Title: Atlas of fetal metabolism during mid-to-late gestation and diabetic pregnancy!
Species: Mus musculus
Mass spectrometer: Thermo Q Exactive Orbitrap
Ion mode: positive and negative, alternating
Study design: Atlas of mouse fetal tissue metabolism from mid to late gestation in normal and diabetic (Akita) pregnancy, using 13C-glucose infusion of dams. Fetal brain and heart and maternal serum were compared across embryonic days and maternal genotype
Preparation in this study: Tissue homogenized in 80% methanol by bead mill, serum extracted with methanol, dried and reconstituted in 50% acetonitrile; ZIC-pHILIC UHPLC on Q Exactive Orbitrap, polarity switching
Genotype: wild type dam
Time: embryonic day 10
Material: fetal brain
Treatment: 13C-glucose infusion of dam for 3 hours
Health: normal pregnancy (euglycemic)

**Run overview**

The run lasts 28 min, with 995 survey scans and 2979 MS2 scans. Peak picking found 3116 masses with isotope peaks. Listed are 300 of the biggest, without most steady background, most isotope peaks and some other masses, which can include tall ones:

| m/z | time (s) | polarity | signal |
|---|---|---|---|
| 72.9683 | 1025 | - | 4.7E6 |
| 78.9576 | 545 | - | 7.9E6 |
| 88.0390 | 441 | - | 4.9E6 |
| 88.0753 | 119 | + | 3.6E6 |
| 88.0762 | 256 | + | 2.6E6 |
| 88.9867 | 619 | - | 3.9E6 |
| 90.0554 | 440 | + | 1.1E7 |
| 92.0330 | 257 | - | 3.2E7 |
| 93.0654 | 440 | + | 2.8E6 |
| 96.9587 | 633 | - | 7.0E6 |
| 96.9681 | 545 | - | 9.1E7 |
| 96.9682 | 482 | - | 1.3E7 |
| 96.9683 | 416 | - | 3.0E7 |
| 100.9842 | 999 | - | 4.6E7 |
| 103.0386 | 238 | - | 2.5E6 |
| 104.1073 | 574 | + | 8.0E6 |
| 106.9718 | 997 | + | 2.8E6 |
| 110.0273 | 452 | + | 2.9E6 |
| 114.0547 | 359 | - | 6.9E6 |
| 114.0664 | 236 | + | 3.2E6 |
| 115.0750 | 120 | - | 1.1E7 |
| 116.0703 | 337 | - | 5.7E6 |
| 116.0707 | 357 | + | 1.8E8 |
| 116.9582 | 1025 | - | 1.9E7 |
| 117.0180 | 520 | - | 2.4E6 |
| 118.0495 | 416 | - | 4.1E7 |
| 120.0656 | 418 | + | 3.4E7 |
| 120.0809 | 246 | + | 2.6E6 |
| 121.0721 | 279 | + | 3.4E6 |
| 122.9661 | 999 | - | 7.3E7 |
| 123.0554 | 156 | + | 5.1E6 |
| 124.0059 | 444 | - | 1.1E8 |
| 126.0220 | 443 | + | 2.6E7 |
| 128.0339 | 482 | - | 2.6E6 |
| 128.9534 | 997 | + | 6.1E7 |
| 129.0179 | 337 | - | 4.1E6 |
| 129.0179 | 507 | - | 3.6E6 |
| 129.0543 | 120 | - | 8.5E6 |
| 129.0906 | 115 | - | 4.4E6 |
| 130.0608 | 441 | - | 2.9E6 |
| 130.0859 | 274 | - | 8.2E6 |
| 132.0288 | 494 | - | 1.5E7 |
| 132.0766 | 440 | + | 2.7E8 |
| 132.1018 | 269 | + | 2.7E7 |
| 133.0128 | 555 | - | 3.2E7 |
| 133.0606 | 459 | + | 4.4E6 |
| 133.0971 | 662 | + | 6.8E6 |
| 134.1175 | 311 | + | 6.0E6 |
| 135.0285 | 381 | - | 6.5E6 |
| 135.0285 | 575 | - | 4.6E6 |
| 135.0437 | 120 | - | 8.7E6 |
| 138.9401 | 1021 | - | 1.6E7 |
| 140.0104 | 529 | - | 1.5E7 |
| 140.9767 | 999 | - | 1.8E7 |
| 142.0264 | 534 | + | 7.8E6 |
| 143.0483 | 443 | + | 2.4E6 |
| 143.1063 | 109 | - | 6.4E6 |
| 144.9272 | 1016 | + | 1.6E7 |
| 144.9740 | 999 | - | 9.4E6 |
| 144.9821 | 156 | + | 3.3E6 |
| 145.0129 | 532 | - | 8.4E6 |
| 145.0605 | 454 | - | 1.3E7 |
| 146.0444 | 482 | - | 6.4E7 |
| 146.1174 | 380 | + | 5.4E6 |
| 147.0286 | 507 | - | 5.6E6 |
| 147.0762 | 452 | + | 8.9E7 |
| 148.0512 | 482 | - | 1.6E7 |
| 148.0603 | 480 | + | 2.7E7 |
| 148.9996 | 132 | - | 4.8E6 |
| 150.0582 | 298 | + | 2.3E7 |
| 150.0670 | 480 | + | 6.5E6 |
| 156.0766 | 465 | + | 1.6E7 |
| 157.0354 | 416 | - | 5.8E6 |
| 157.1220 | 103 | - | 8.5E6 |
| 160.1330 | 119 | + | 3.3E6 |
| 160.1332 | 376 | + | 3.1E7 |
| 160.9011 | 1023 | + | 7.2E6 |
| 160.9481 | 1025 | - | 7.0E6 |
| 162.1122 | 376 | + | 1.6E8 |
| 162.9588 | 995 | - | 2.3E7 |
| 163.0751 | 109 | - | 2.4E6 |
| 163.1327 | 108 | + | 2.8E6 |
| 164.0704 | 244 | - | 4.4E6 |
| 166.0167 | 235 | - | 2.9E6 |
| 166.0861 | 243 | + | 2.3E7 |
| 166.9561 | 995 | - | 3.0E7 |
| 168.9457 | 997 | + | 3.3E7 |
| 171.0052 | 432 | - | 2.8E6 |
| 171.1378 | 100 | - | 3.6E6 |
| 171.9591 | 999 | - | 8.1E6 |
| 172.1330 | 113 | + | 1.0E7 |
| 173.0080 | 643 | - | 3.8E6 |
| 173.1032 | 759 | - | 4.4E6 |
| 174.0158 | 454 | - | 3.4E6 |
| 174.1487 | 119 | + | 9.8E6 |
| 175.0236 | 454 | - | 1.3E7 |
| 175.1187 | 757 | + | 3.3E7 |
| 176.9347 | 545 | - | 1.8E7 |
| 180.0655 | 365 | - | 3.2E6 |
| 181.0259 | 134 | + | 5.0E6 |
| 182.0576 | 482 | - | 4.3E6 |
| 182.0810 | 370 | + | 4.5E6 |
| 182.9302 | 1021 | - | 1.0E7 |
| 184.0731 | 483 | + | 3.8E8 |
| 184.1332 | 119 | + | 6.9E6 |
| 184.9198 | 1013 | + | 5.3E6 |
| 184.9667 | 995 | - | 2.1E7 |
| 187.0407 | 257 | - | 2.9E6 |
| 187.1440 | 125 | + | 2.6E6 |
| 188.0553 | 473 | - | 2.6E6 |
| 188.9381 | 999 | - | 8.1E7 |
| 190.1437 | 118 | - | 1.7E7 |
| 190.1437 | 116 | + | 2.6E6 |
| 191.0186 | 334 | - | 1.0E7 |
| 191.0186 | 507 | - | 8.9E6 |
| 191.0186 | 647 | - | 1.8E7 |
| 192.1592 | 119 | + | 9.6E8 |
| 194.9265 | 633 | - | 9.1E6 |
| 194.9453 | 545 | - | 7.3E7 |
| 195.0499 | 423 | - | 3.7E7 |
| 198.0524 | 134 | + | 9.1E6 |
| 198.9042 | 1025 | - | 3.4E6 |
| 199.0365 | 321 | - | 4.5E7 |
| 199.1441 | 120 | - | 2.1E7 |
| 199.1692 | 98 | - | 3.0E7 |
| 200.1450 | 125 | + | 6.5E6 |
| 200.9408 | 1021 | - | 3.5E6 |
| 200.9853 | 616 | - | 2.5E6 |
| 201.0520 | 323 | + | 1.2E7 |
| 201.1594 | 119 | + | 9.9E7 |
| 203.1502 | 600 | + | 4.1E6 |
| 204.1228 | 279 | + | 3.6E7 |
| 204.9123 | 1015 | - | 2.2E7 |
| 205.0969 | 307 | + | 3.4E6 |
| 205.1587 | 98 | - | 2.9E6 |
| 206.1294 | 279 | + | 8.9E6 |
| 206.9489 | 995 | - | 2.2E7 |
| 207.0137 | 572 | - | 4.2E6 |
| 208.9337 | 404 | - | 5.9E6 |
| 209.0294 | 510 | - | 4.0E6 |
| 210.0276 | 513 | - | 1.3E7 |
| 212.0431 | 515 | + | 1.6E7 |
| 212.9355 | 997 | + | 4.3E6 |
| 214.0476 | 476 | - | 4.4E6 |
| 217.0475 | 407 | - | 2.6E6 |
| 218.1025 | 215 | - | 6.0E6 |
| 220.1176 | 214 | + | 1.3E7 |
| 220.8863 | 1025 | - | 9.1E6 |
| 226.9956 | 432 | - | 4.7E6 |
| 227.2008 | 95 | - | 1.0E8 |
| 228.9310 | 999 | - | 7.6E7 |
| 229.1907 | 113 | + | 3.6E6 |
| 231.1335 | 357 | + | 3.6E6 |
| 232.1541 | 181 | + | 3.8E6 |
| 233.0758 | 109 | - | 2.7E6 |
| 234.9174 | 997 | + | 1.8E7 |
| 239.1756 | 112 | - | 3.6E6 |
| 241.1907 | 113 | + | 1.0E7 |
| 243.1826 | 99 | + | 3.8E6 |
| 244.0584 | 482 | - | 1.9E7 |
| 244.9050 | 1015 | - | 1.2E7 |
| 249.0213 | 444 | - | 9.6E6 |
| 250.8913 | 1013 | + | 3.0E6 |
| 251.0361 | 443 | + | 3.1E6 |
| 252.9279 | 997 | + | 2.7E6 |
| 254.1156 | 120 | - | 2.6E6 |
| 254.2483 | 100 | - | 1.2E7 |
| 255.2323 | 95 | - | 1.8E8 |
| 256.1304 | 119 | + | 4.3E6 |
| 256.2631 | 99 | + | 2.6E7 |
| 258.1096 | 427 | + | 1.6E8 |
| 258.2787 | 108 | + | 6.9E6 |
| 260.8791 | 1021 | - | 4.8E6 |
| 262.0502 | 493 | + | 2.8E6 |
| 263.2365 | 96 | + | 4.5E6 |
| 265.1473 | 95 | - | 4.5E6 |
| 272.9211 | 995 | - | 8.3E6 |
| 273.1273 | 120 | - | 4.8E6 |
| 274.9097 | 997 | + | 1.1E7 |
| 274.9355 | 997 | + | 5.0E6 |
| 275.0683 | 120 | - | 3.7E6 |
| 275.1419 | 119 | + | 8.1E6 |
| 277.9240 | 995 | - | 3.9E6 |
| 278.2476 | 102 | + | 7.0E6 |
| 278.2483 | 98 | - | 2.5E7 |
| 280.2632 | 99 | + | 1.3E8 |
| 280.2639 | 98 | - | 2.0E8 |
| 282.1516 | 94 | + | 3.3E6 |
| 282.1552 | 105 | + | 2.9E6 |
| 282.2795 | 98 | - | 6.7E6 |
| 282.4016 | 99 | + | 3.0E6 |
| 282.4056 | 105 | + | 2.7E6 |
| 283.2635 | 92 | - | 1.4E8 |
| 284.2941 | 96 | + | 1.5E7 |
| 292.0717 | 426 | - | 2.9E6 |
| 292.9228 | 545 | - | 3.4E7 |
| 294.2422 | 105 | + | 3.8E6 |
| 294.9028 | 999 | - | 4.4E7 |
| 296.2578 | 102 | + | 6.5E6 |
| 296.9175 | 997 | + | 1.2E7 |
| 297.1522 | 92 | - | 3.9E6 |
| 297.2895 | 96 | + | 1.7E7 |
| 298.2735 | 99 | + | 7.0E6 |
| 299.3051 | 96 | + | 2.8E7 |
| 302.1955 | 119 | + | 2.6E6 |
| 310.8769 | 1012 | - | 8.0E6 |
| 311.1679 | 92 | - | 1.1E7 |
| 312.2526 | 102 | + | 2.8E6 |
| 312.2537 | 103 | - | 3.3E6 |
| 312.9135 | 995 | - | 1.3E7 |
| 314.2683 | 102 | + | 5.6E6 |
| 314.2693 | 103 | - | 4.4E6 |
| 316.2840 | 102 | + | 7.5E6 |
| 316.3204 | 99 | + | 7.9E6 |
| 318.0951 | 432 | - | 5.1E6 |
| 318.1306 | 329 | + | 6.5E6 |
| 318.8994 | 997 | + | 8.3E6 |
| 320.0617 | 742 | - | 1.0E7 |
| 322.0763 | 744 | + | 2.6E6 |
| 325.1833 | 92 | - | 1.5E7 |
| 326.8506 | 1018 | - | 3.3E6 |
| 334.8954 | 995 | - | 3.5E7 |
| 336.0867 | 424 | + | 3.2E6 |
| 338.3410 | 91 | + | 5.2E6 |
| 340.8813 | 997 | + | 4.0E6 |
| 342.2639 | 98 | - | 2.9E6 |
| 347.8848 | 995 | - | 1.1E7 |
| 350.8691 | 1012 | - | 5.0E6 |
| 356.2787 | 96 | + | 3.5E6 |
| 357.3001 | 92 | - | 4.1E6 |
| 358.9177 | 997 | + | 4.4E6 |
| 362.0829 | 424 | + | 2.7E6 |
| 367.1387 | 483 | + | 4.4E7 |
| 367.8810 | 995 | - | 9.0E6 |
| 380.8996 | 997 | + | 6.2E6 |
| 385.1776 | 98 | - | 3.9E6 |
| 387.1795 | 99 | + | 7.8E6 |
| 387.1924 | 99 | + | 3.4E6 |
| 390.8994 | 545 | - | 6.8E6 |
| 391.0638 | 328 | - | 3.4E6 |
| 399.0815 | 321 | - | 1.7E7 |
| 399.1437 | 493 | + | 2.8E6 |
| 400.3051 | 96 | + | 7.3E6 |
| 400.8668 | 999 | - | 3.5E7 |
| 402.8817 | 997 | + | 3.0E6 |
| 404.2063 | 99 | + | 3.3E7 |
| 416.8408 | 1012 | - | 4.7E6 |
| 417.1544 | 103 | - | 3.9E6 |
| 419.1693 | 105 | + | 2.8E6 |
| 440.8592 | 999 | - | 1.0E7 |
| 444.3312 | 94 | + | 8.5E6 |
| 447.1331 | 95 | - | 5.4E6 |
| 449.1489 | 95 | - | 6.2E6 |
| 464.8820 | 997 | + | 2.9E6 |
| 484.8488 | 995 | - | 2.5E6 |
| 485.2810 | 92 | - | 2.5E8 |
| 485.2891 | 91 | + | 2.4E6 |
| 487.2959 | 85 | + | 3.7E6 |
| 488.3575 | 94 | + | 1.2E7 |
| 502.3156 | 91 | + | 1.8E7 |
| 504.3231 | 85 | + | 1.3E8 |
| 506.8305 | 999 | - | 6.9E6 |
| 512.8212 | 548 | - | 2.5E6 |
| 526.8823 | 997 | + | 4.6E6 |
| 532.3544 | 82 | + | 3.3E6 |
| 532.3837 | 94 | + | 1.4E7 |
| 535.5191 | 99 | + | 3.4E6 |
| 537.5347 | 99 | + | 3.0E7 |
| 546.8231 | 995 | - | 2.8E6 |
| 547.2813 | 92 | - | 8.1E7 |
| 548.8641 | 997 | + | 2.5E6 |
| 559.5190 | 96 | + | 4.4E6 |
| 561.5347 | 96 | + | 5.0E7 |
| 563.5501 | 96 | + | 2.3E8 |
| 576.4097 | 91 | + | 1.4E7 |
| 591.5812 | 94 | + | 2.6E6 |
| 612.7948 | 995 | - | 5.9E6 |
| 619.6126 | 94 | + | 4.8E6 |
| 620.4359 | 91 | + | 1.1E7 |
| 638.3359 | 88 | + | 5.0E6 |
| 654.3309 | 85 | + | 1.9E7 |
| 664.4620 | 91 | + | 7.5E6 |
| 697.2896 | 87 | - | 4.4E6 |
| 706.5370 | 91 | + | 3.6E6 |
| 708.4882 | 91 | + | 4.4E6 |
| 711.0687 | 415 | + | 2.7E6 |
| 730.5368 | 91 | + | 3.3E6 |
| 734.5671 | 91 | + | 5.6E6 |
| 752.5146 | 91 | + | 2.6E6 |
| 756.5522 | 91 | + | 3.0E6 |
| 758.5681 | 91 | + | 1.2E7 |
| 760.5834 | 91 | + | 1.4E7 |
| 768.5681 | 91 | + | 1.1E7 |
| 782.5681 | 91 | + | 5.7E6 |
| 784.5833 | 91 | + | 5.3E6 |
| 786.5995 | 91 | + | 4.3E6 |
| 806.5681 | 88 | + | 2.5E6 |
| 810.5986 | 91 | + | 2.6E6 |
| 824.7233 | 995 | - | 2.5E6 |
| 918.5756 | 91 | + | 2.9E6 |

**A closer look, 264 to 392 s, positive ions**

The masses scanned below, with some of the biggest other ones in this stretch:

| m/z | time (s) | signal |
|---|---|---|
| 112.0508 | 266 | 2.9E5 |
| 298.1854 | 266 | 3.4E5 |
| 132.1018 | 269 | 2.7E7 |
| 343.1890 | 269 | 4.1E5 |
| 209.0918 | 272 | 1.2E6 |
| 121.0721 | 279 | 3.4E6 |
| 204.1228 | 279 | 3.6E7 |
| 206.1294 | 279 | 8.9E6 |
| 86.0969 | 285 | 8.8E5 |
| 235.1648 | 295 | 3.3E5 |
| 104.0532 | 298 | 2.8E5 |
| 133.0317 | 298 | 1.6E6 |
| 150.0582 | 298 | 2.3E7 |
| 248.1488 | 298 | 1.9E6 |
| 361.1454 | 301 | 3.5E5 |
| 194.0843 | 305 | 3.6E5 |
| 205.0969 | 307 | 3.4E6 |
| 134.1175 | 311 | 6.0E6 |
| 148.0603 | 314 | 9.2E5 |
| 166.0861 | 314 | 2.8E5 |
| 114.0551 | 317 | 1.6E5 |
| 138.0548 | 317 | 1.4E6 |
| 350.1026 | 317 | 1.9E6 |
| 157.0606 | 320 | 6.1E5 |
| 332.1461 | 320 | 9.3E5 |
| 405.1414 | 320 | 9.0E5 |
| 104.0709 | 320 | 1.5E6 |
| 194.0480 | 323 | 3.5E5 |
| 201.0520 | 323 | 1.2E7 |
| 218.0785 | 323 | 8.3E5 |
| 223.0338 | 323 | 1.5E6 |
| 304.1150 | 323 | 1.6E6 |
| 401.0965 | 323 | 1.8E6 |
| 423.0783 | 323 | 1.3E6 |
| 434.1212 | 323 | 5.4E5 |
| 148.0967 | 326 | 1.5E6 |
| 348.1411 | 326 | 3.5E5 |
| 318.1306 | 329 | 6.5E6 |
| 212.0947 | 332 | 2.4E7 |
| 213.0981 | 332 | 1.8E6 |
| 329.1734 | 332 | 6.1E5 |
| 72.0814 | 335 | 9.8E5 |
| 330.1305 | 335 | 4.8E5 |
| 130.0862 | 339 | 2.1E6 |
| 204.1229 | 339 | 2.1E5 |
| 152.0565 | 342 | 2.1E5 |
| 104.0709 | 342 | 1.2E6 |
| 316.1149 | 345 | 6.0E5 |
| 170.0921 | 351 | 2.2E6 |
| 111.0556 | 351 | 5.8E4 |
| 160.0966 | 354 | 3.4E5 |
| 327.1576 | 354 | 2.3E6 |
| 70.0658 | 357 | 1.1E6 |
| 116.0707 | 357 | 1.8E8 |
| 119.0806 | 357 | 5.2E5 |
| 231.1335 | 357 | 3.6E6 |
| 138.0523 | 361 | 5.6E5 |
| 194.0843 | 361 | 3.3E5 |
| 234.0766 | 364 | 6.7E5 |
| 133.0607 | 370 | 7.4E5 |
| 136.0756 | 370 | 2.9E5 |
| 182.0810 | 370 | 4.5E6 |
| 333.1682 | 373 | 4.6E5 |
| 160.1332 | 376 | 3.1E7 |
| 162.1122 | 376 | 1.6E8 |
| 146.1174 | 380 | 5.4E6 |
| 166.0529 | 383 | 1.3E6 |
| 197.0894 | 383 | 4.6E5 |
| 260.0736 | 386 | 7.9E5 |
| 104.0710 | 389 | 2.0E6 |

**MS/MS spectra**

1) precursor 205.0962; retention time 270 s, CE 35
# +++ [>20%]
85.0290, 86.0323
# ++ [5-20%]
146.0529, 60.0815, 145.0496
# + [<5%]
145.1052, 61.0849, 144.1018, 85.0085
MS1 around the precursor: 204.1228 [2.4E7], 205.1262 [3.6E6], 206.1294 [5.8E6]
By mass alone: 85.0290 C4H5O2+, 60.0815 C3H10N+. Often a marker: 85.0290 (the acylcarnitine marker); isomers are possible. The spectrum may be mixed.

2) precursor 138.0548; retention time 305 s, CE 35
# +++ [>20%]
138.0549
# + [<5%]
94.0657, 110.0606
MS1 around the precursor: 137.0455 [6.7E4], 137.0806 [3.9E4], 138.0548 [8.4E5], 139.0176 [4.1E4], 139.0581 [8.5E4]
Ion formula C7H8NO2+; adduct and structure open. This scan alone may not settle the call. Estimated probability 0.98.
Annotated peaks:
138.0549 C7H8NO2+ (precursor)
110.0606 C6H8NO+ loss of CO
94.0657 C6H8N+ loss of CO2

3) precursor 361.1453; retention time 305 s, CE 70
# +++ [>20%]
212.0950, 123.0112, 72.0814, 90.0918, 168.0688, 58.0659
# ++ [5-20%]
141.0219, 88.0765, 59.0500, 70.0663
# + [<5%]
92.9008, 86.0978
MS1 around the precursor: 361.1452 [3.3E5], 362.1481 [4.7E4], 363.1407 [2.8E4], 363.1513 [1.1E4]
Best ion formula, uncertain: C12H29N2O6S2+. Estimated probability 0.63.
Chance of each structure for C12H28N2O6S2 [M+H]+:
CN(CCCCN(C)CCOS(C)(=O)=O)CCOS(C)(=O)=O 0.13
CCN(CCCS(=O)(=O)O)CCN(CC)CCCS(=O)(=O)O 0.05
none of these 0.82
Annotated peaks:
212.0950 C7H18NO4S+
168.0688 C5H14NO3S+
141.0219 C3H9O4S+
123.0112 C3H7O3S+
90.0918 C4H12NO+
88.0765 C4H10NO+
72.0814 C4H10N+
70.0663 C4H8N+
59.0500 C3H7O+
58.0659 C3H8N+

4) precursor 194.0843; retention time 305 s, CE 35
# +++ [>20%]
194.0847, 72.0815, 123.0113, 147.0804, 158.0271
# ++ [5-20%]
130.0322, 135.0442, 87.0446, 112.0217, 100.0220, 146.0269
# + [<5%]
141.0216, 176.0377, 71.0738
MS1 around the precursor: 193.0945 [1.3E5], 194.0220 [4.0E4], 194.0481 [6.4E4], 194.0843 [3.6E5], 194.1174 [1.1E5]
Tentatively 3-[2-hydroxypropyl(methyl)amino]propane-1-sulfonic acid, CC(O)CN(C)CCCS(=O)(=O)O (C7H17NO4S, [M+H-H2O]+). Estimated probability 0.53. Likely class: Organic sulfonic acids and derivatives.
Chance of each structure for C7H17NO4S [M+H-H2O]+:
3-[2-hydroxypropyl(methyl)amino]propane-1-sulfonic acid, CC(O)CN(C)CCCS(=O)(=O)O 0.53
none of these 0.47
Annotated peaks:
194.0847 C7H16NO3S+ (precursor)
146.0269 C5H8NO2S+
130.0322 C5H8NOS+
123.0113 C3H7O3S+ loss of C4H9N
112.0217 C5H6NS+
100.0220 C4H6NS+
87.0446 C4H7O2+
72.0815 C4H10N+

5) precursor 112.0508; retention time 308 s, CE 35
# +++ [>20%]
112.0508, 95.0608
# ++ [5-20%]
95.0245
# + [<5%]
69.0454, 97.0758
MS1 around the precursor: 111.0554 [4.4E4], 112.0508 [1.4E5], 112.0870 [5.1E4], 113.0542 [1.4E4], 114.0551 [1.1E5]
Ion formula C4H6N3O+; adduct and structure open.

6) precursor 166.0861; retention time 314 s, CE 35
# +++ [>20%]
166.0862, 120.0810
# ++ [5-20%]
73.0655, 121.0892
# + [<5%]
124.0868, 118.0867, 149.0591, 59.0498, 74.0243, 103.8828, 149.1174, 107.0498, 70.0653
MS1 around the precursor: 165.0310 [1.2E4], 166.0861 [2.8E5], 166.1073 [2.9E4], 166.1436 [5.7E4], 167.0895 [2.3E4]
Tentatively Phenylalanine, NC(Cc1ccccc1)C(=O)O (C9H11NO2, [M+H]+). Estimated probability 0.67.
Chance of each structure for C9H11NO2 [M+H]+:
Phenylalanine, NC(Cc1ccccc1)C(=O)O 0.67
none of these 0.33
Annotated peaks:
166.0862 C9H12NO2+ (precursor)
149.0591 C9H9O2+ loss of NH3
121.0892 C8H11N+•
120.0810 C8H10N+ loss of CH2O2
74.0243 C2H4NO2+ loss of C7H8
73.0655 C4H9O+ loss of C5H3NO
59.0498 C3H7O+

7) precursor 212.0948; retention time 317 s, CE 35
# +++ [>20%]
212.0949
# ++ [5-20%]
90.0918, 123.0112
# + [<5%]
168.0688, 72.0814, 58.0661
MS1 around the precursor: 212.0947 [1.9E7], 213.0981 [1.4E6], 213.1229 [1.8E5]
Ion formula C7H18NO4S+; adduct and structure open. Estimated probability 1.00. Likely class: Organic sulfonic acids and derivatives.
Annotated peaks:
212.0949 C7H18NO4S+ (precursor)
168.0688 C5H14NO3S+ loss of C2H4O
123.0112 C3H7O3S+ loss of C4H11NO
90.0918 C4H12NO+
72.0814 C4H10N+
58.0661 C3H8N+

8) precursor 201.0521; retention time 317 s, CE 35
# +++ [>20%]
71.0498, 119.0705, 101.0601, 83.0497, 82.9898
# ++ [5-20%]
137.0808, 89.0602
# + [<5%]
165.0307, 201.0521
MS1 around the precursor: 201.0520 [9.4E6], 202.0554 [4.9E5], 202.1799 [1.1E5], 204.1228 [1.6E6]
[M+H]+ of C5H13O6P, probably OCC(CO)(CO)COP(O)O. Estimated probability 0.72.
Chance of each structure for C5H13O6P [M+H]+:
OCC(CO)(CO)COP(O)O 0.72
none of these 0.28
Annotated peaks:
201.0521 C5H14O6P+ (precursor)
165.0307 C5H10O4P+ loss of 2 H2O
119.0705 C5H11O3+ from *CC(CO)(CO)CO
101.0601 C5H9O2+
89.0602 C4H9O2+
83.0497 C5H7O+
82.9898 H4O3P+
71.0498 C4H7O+

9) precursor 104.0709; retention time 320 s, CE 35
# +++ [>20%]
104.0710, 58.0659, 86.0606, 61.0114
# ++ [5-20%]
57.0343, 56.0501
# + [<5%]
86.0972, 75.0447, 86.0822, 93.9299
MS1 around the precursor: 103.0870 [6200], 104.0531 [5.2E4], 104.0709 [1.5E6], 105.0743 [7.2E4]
Tentatively 3-aminoisobutanoic acid, CC(CN)C(=O)O (C4H9NO2, [M+H]+). Estimated probability 0.68.
Chance of each structure for C4H9NO2 [M+H]+:
3-aminoisobutanoic acid, CC(CN)C(=O)O 0.68
none of these 0.32
Annotated peaks:
104.0710 C4H10NO2+ (precursor)
86.0606 C4H8NO+ loss of H2O
75.0447 C3H7O2+ loss of CH3N
58.0659 C3H8N+ loss of CH2O2
57.0343 C3H5O+ loss of CH5NO
56.0501 C3H6N+ loss of CH4O2

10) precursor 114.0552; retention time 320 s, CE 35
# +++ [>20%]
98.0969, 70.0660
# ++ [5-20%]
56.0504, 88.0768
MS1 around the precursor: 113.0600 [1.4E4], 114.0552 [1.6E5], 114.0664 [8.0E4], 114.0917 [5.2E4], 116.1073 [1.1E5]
Ion formula C5H8NO2+; adduct and structure open. This scan alone may not settle the call. Much of the strong signal is not assigned to this ion.

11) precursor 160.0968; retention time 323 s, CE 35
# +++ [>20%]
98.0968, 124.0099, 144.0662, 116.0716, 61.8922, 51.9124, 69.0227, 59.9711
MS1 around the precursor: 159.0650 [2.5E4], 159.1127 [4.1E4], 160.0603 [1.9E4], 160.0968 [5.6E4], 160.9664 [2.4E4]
Best ion formula, uncertain: C7H14NO3+. Estimated probability 0.86.
Annotated peaks:
144.0662 C6H10NO3+ loss of CH4
116.0716 C5H10NO2+ loss of C2H4O
98.0968 C6H12N+ loss of CH2O3

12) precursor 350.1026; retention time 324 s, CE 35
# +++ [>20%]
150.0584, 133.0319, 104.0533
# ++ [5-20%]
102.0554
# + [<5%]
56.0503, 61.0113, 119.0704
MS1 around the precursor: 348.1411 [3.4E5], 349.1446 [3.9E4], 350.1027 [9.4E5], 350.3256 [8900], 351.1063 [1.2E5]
Ranked ion formulas (unconfirmed): C12H20N3O7S+ 0.08. By mass alone: 102.0554 C4H8NO2+.

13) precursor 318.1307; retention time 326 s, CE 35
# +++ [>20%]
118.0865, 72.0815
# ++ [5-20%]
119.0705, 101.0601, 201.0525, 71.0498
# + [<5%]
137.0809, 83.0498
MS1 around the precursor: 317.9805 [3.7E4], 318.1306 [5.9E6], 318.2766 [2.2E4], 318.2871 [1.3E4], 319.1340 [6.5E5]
Ranked ion formulas (unconfirmed): C10H25NO8P+ 0.65. Top candidate: [M+H]+ of C10H24NO8P. Assuming C10H25NO8P+: assigned product ions: 201.0525 C5H14O6P+, 119.0705 C5H11O3+, 118.0865 C5H12NO2+, 101.0601 C5H9O2+, 72.0815 C4H10N+, 71.0498 C4H7O+.

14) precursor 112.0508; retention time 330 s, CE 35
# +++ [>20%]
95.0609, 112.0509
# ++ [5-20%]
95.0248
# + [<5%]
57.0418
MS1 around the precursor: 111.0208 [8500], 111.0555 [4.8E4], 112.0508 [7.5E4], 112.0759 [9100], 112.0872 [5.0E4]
Ion formula C4H6N3O+; adduct and structure open. This scan alone may not settle the call. Much of the strong signal is not assigned to this ion.

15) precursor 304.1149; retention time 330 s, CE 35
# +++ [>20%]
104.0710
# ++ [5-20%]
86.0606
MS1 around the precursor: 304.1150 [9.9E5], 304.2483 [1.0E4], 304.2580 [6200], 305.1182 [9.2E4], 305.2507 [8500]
Ranked ion formulas (unconfirmed): C11H18N3O7+ 0.11; C14H17F3NO3+ 0.10. By mass alone: 104.0710 C4H10NO2+, 86.0606 C4H8NO+.

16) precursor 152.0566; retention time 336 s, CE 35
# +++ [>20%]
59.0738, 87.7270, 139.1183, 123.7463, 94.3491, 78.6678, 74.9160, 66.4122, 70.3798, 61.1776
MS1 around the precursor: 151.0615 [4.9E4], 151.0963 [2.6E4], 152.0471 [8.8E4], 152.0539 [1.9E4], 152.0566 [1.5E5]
Ion formula C5H6N5O+; adduct and structure open. This scan alone may not settle the call. Much of the strong signal is not assigned to this ion.

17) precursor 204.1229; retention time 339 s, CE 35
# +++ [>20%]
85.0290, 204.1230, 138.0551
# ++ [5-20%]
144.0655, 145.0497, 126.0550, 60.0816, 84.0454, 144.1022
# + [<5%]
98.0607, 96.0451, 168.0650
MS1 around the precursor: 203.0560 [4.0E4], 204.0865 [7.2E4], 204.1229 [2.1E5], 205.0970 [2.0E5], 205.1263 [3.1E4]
Tentatively Acetylcarnitine, CC(=O)OC(CC(=O)O)C[N+](C)(C)C or a related isomer (C9H18NO4, [M]+). Estimated probability 0.58. Likely class: Fatty Acyls.
Annotated peaks:
204.1230 C9H18NO4+ (precursor)
145.0497 C6H9O4+ loss of C3H9N
144.1022 C7H14NO2+ loss of C2H4O2
144.0655 C6H10NO3+ loss of C3H8O
138.0551 C7H8NO2+
126.0550 C6H8NO2+
98.0607 C5H8NO+
85.0290 C4H5O2+
84.0454 C4H6NO+
60.0816 C3H10N+

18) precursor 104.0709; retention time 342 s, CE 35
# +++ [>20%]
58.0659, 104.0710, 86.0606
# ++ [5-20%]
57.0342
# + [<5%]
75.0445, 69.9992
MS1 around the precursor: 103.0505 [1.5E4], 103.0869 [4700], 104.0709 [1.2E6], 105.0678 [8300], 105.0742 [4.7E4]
Tentatively 3-aminoisobutanoic acid, CC(CN)C(=O)O (C4H9NO2, [M+H]+). Estimated probability 0.70.
Chance of each structure for C4H9NO2 [M+H]+:
3-aminoisobutanoic acid, CC(CN)C(=O)O 0.70
none of these 0.30
Annotated peaks:
104.0710 C4H10NO2+ (precursor)
86.0606 C4H8NO+ loss of H2O
58.0659 C3H8N+ loss of CH2O2
57.0342 C3H5O+ loss of CH5NO

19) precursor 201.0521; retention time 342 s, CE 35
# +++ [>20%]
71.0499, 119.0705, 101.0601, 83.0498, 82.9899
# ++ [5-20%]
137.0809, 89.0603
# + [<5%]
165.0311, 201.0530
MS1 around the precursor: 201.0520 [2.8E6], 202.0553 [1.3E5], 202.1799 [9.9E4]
[M+H]+ of C5H13O6P, probably OCC(CO)(CO)COP(O)O. Estimated probability 0.72.
Chance of each structure for C5H13O6P [M+H]+:
OCC(CO)(CO)COP(O)O 0.72
none of these 0.28
Annotated peaks:
201.0530 C5H14O6P+ (precursor)
165.0311 C5H10O4P+ loss of 2 H2O
119.0705 C5H11O3+ from *CC(CO)(CO)CO
101.0601 C5H9O2+
89.0603 C4H9O2+
83.0498 C5H7O+
82.9899 H4O3P+
71.0499 C4H7O+

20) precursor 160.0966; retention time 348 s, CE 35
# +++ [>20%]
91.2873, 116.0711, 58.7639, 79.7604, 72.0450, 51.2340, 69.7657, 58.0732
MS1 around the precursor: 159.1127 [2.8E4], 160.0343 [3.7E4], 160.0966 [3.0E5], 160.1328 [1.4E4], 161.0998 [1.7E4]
Likely formula C7H13NO3 ([M+H]+, ion C7H14NO3+). Much of the strong signal is not assigned to this ion.

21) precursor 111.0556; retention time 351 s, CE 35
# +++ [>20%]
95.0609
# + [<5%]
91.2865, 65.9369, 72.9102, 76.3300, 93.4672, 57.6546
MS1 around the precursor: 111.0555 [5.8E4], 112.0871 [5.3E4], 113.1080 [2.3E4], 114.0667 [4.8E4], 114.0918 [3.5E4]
Best ion formula, uncertain: C5H7N2O+. This scan alone may not settle the call.

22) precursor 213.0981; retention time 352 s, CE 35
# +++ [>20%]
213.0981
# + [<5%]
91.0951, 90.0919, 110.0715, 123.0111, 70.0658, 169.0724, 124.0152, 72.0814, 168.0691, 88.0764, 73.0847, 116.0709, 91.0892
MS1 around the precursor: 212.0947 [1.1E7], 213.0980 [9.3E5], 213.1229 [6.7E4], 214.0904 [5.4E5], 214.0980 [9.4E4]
Ion formula C7H18NO4S+; adduct and structure open. Estimated probability 0.98. Likely class: Organic sulfonic acids and derivatives. The selected precursor is its M+1 isotope peak.

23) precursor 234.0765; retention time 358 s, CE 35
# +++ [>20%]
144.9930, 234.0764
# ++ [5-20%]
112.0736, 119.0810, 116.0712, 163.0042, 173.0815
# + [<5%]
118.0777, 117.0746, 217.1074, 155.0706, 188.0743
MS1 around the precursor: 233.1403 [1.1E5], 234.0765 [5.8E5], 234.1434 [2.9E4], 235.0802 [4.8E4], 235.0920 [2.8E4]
Likely formula C7H17NO4S ([M+Na]+, ion C7H17NNaO4S+). Estimated probability 0.77. Likely class: Organic sulfonic acids and derivatives.
Chance of each structure for C7H17NO4S [M+Na]+:
C[N+](C)(CCO)CCCS(=O)(=O)[O-] 0.37
CCN(CCO)CCCS(=O)(=O)O (in silico) 0.03
none of these 0.60
Annotated peaks:
234.0764 C7H17NNaO4S+ (precursor)
163.0042 C3H8NaO4S+ loss of C4H9N
144.9930 C3H6NaO3S+ loss of C4H11NO
116.0712 C5H10NO2+
112.0736 C4H11NNaO+

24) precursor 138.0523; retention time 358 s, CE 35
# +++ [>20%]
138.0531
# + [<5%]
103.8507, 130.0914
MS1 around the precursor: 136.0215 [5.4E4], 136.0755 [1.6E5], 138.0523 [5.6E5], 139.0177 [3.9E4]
Best ion formula, uncertain: C5H9NNaO2+. This ion alone may not settle the call.

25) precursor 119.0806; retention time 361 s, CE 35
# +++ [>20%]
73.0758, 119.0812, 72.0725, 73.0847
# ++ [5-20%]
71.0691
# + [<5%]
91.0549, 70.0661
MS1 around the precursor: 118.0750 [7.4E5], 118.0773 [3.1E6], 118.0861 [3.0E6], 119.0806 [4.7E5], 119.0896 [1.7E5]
Precursor loses CH2O2 to 73.0758. By mass alone: 73.0758 C3H9N2+.

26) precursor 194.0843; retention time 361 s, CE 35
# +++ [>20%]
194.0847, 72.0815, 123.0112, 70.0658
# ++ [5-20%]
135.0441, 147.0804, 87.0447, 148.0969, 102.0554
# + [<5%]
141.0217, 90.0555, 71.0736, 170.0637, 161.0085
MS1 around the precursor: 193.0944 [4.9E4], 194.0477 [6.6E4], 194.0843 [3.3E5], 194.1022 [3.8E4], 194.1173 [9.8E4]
Best ion formula, uncertain: C7H16NO3S+. Estimated probability 0.59.
Chance of each structure for C7H16NO3S [M]+:
C=C[N+](C)(C)CCCS(=O)(=O)O (in silico) 0.13
none of these 0.87
Annotated peaks:
194.0847 C7H16NO3S+ (precursor)
148.0969 C6H14NO3+ loss of CH2S
123.0112 C3H7O3S+ loss of C4H9N
102.0554 C4H8NO2+ loss of C3H8OS
90.0555 C3H8NO2+
87.0447 C4H7O2+
72.0815 C4H10N+
70.0658 C4H8N+

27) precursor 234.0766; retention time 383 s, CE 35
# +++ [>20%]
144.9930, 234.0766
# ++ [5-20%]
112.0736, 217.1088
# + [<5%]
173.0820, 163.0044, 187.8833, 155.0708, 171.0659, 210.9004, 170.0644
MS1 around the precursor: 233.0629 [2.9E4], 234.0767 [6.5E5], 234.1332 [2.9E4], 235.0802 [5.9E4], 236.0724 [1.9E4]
Tentatively C[N+](C)(CCO)CCCS(=O)(=O)[O-] (C7H17NO4S, [M+Na]+). Estimated probability 0.58. Likely class: Organic sulfonic acids and derivatives.
Chance of each structure for C7H17NO4S [M+Na]+:
C[N+](C)(CCO)CCCS(=O)(=O)[O-] 0.58
none of these 0.42
Annotated peaks:
234.0766 C7H17NNaO4S+ (precursor)
163.0044 C3H8NaO4S+ loss of C4H9N
144.9930 C3H6NaO3S+ loss of C4H11NO
112.0736 C4H11NNaO+

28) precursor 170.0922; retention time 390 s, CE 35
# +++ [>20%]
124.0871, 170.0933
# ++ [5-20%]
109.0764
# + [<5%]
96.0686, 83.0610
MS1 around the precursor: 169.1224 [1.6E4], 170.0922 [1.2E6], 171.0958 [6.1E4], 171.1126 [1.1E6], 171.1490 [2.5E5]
[M+H]+ of C7H11N3O2, probably 1-Methyl-L-histidine, Cn1cnc(CC(N)C(=O)O)c1. Estimated probability 0.79. Likely class: Carboxylic acids and derivatives.
Chance of each structure for C7H11N3O2 [M+H]+:
1-Methyl-L-histidine, Cn1cnc(CC(N)C(=O)O)c1 0.79
3-methylhistidine, Cn1cncc1CC(N)C(=O)O 0.04
none of these 0.17
Annotated peaks:
170.0933 C7H12N3O2+ (precursor)
124.0871 C6H10N3+ loss of CH2O2
109.0764 C6H9N2+ loss of CH3NO2

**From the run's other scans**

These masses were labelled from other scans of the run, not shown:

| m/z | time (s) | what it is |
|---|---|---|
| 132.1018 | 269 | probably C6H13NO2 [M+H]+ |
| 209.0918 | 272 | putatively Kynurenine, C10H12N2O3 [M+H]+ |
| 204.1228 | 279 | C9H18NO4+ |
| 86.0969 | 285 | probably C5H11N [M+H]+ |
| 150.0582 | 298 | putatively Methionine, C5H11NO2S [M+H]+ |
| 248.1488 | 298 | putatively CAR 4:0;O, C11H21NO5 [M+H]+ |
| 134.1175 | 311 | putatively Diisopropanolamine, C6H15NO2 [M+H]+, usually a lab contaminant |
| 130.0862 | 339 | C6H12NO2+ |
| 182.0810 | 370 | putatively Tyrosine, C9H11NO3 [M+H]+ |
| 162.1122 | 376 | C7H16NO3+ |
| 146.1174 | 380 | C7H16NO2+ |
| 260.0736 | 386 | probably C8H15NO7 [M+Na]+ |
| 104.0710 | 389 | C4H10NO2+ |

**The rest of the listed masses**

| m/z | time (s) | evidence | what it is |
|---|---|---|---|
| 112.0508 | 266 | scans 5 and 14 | probably C4H6N3O+ |
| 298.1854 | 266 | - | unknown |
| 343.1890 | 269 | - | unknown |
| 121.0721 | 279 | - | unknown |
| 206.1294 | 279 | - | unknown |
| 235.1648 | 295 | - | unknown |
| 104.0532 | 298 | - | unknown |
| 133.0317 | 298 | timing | probably [M+H-NH3]+ of the molecule that gives 150.0582 (putatively Methionine) |
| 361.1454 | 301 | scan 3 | tentatively C12H29N2O6S2+ |
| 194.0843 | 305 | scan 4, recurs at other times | tentatively 3-[2-hydroxypropyl(methyl)amino]propane-1-sulfonic acid, C7H17NO4S [M+H-H2O]+, usually a lab contaminant (perhaps background, or a peak's tail) |
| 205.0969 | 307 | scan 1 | unknown |
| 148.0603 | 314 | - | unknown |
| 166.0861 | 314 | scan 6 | tentatively Phenylalanine, C9H11NO2 [M+H]+ |
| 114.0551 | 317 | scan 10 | probably C5H8NO2+ (the spectrum may be mixed) |
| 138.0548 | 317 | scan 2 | probably C7H8NO2+ |
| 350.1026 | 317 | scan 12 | unknown |
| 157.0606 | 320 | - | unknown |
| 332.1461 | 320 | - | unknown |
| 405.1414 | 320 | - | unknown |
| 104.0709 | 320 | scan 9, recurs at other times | tentatively 3-aminoisobutanoic acid, C4H9NO2 [M+H]+ (perhaps background, or a peak's tail) |
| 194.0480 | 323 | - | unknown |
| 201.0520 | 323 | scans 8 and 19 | likely OCC(CO)(CO)COP(O)O, C5H13O6P [M+H]+, usually a lab contaminant |
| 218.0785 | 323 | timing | probably [M+NH4]+ of the molecule that gives 201.0520 (likely OCC(CO)(CO)COP(O)O), usually a lab contaminant |
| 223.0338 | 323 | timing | probably [M+Na]+ of the molecule that gives 201.0520 (likely OCC(CO)(CO)COP(O)O), usually a lab contaminant |
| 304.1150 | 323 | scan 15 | unknown |
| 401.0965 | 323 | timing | probably [2M+H]+ of the molecule that gives 201.0520 (likely OCC(CO)(CO)COP(O)O), usually a lab contaminant |
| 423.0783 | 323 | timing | probably [2M+Na]+ of the molecule that gives 201.0520 (likely OCC(CO)(CO)COP(O)O), usually a lab contaminant |
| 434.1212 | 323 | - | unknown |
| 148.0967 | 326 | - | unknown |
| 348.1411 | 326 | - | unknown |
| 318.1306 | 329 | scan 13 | unknown |
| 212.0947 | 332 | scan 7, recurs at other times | C7H18NO4S+ (perhaps background, or a peak's tail) |
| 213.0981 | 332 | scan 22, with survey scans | probably an isotope peak of 212.0947 |
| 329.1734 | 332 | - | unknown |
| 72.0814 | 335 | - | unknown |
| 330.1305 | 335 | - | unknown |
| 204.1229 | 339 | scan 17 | tentatively Acetylcarnitine or an isomer, C9H18NO4 [M]+ |
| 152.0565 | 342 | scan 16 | probably C5H6N5O+ (the spectrum may be mixed) |
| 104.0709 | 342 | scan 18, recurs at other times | tentatively 3-aminoisobutanoic acid, C4H9NO2 [M+H]+ (perhaps background, or a peak's tail) |
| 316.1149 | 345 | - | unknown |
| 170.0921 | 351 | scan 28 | likely 1-Methyl-L-histidine, C7H11N3O2 [M+H]+ |
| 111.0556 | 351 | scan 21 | tentatively C5H7N2O+ |
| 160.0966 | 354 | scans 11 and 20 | probably C7H13NO3 [M+H]+ (the spectrum may be mixed) |
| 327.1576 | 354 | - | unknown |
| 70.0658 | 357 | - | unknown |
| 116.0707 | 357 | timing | probably [M+H]+ of the molecule that gives 138.0523 (tentatively C5H9NO2) |
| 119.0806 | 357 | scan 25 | unknown |
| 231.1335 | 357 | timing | probably [2M+H]+ of the molecule that gives 138.0523 (tentatively C5H9NO2) |
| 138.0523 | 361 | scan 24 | tentatively C5H9NNaO2+, which with 116.0707 and 231.1335 fits [M+Na]+ of C5H9NO2 |
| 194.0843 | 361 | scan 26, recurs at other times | tentatively C7H16NO3S+ (perhaps background, or a peak's tail) |
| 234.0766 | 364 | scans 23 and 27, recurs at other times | tentatively C[N+](C)(CCO)CCCS(=O)(=O)[O-], C7H17NO4S [M+Na]+, usually a lab contaminant (perhaps background, or a peak's tail) |
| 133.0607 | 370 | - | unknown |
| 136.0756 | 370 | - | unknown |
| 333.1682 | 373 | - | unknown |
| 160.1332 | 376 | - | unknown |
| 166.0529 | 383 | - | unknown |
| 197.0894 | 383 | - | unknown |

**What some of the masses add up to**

- At 298 s, 2 masses probably come from one molecule, putatively Methionine (C5H11NO2S): 150.0582 [M+H]+ and 133.0317 [M+H-NH3]+.
- At 323 s, 5 masses probably come from one molecule, likely OCC(CO)(CO)COP(O)O (C5H13O6P), usually a lab contaminant: 201.0520 [M+H]+, 223.0338 [M+Na]+, 218.0785 [M+NH4]+, 401.0965 [2M+H]+ and 423.0783 [2M+Na]+.
- At 361 s, 3 masses probably come from one molecule, C5H9NO2: 138.0523 [M+Na]+, 116.0707 [M+H]+ and 231.1335 [2M+H]+.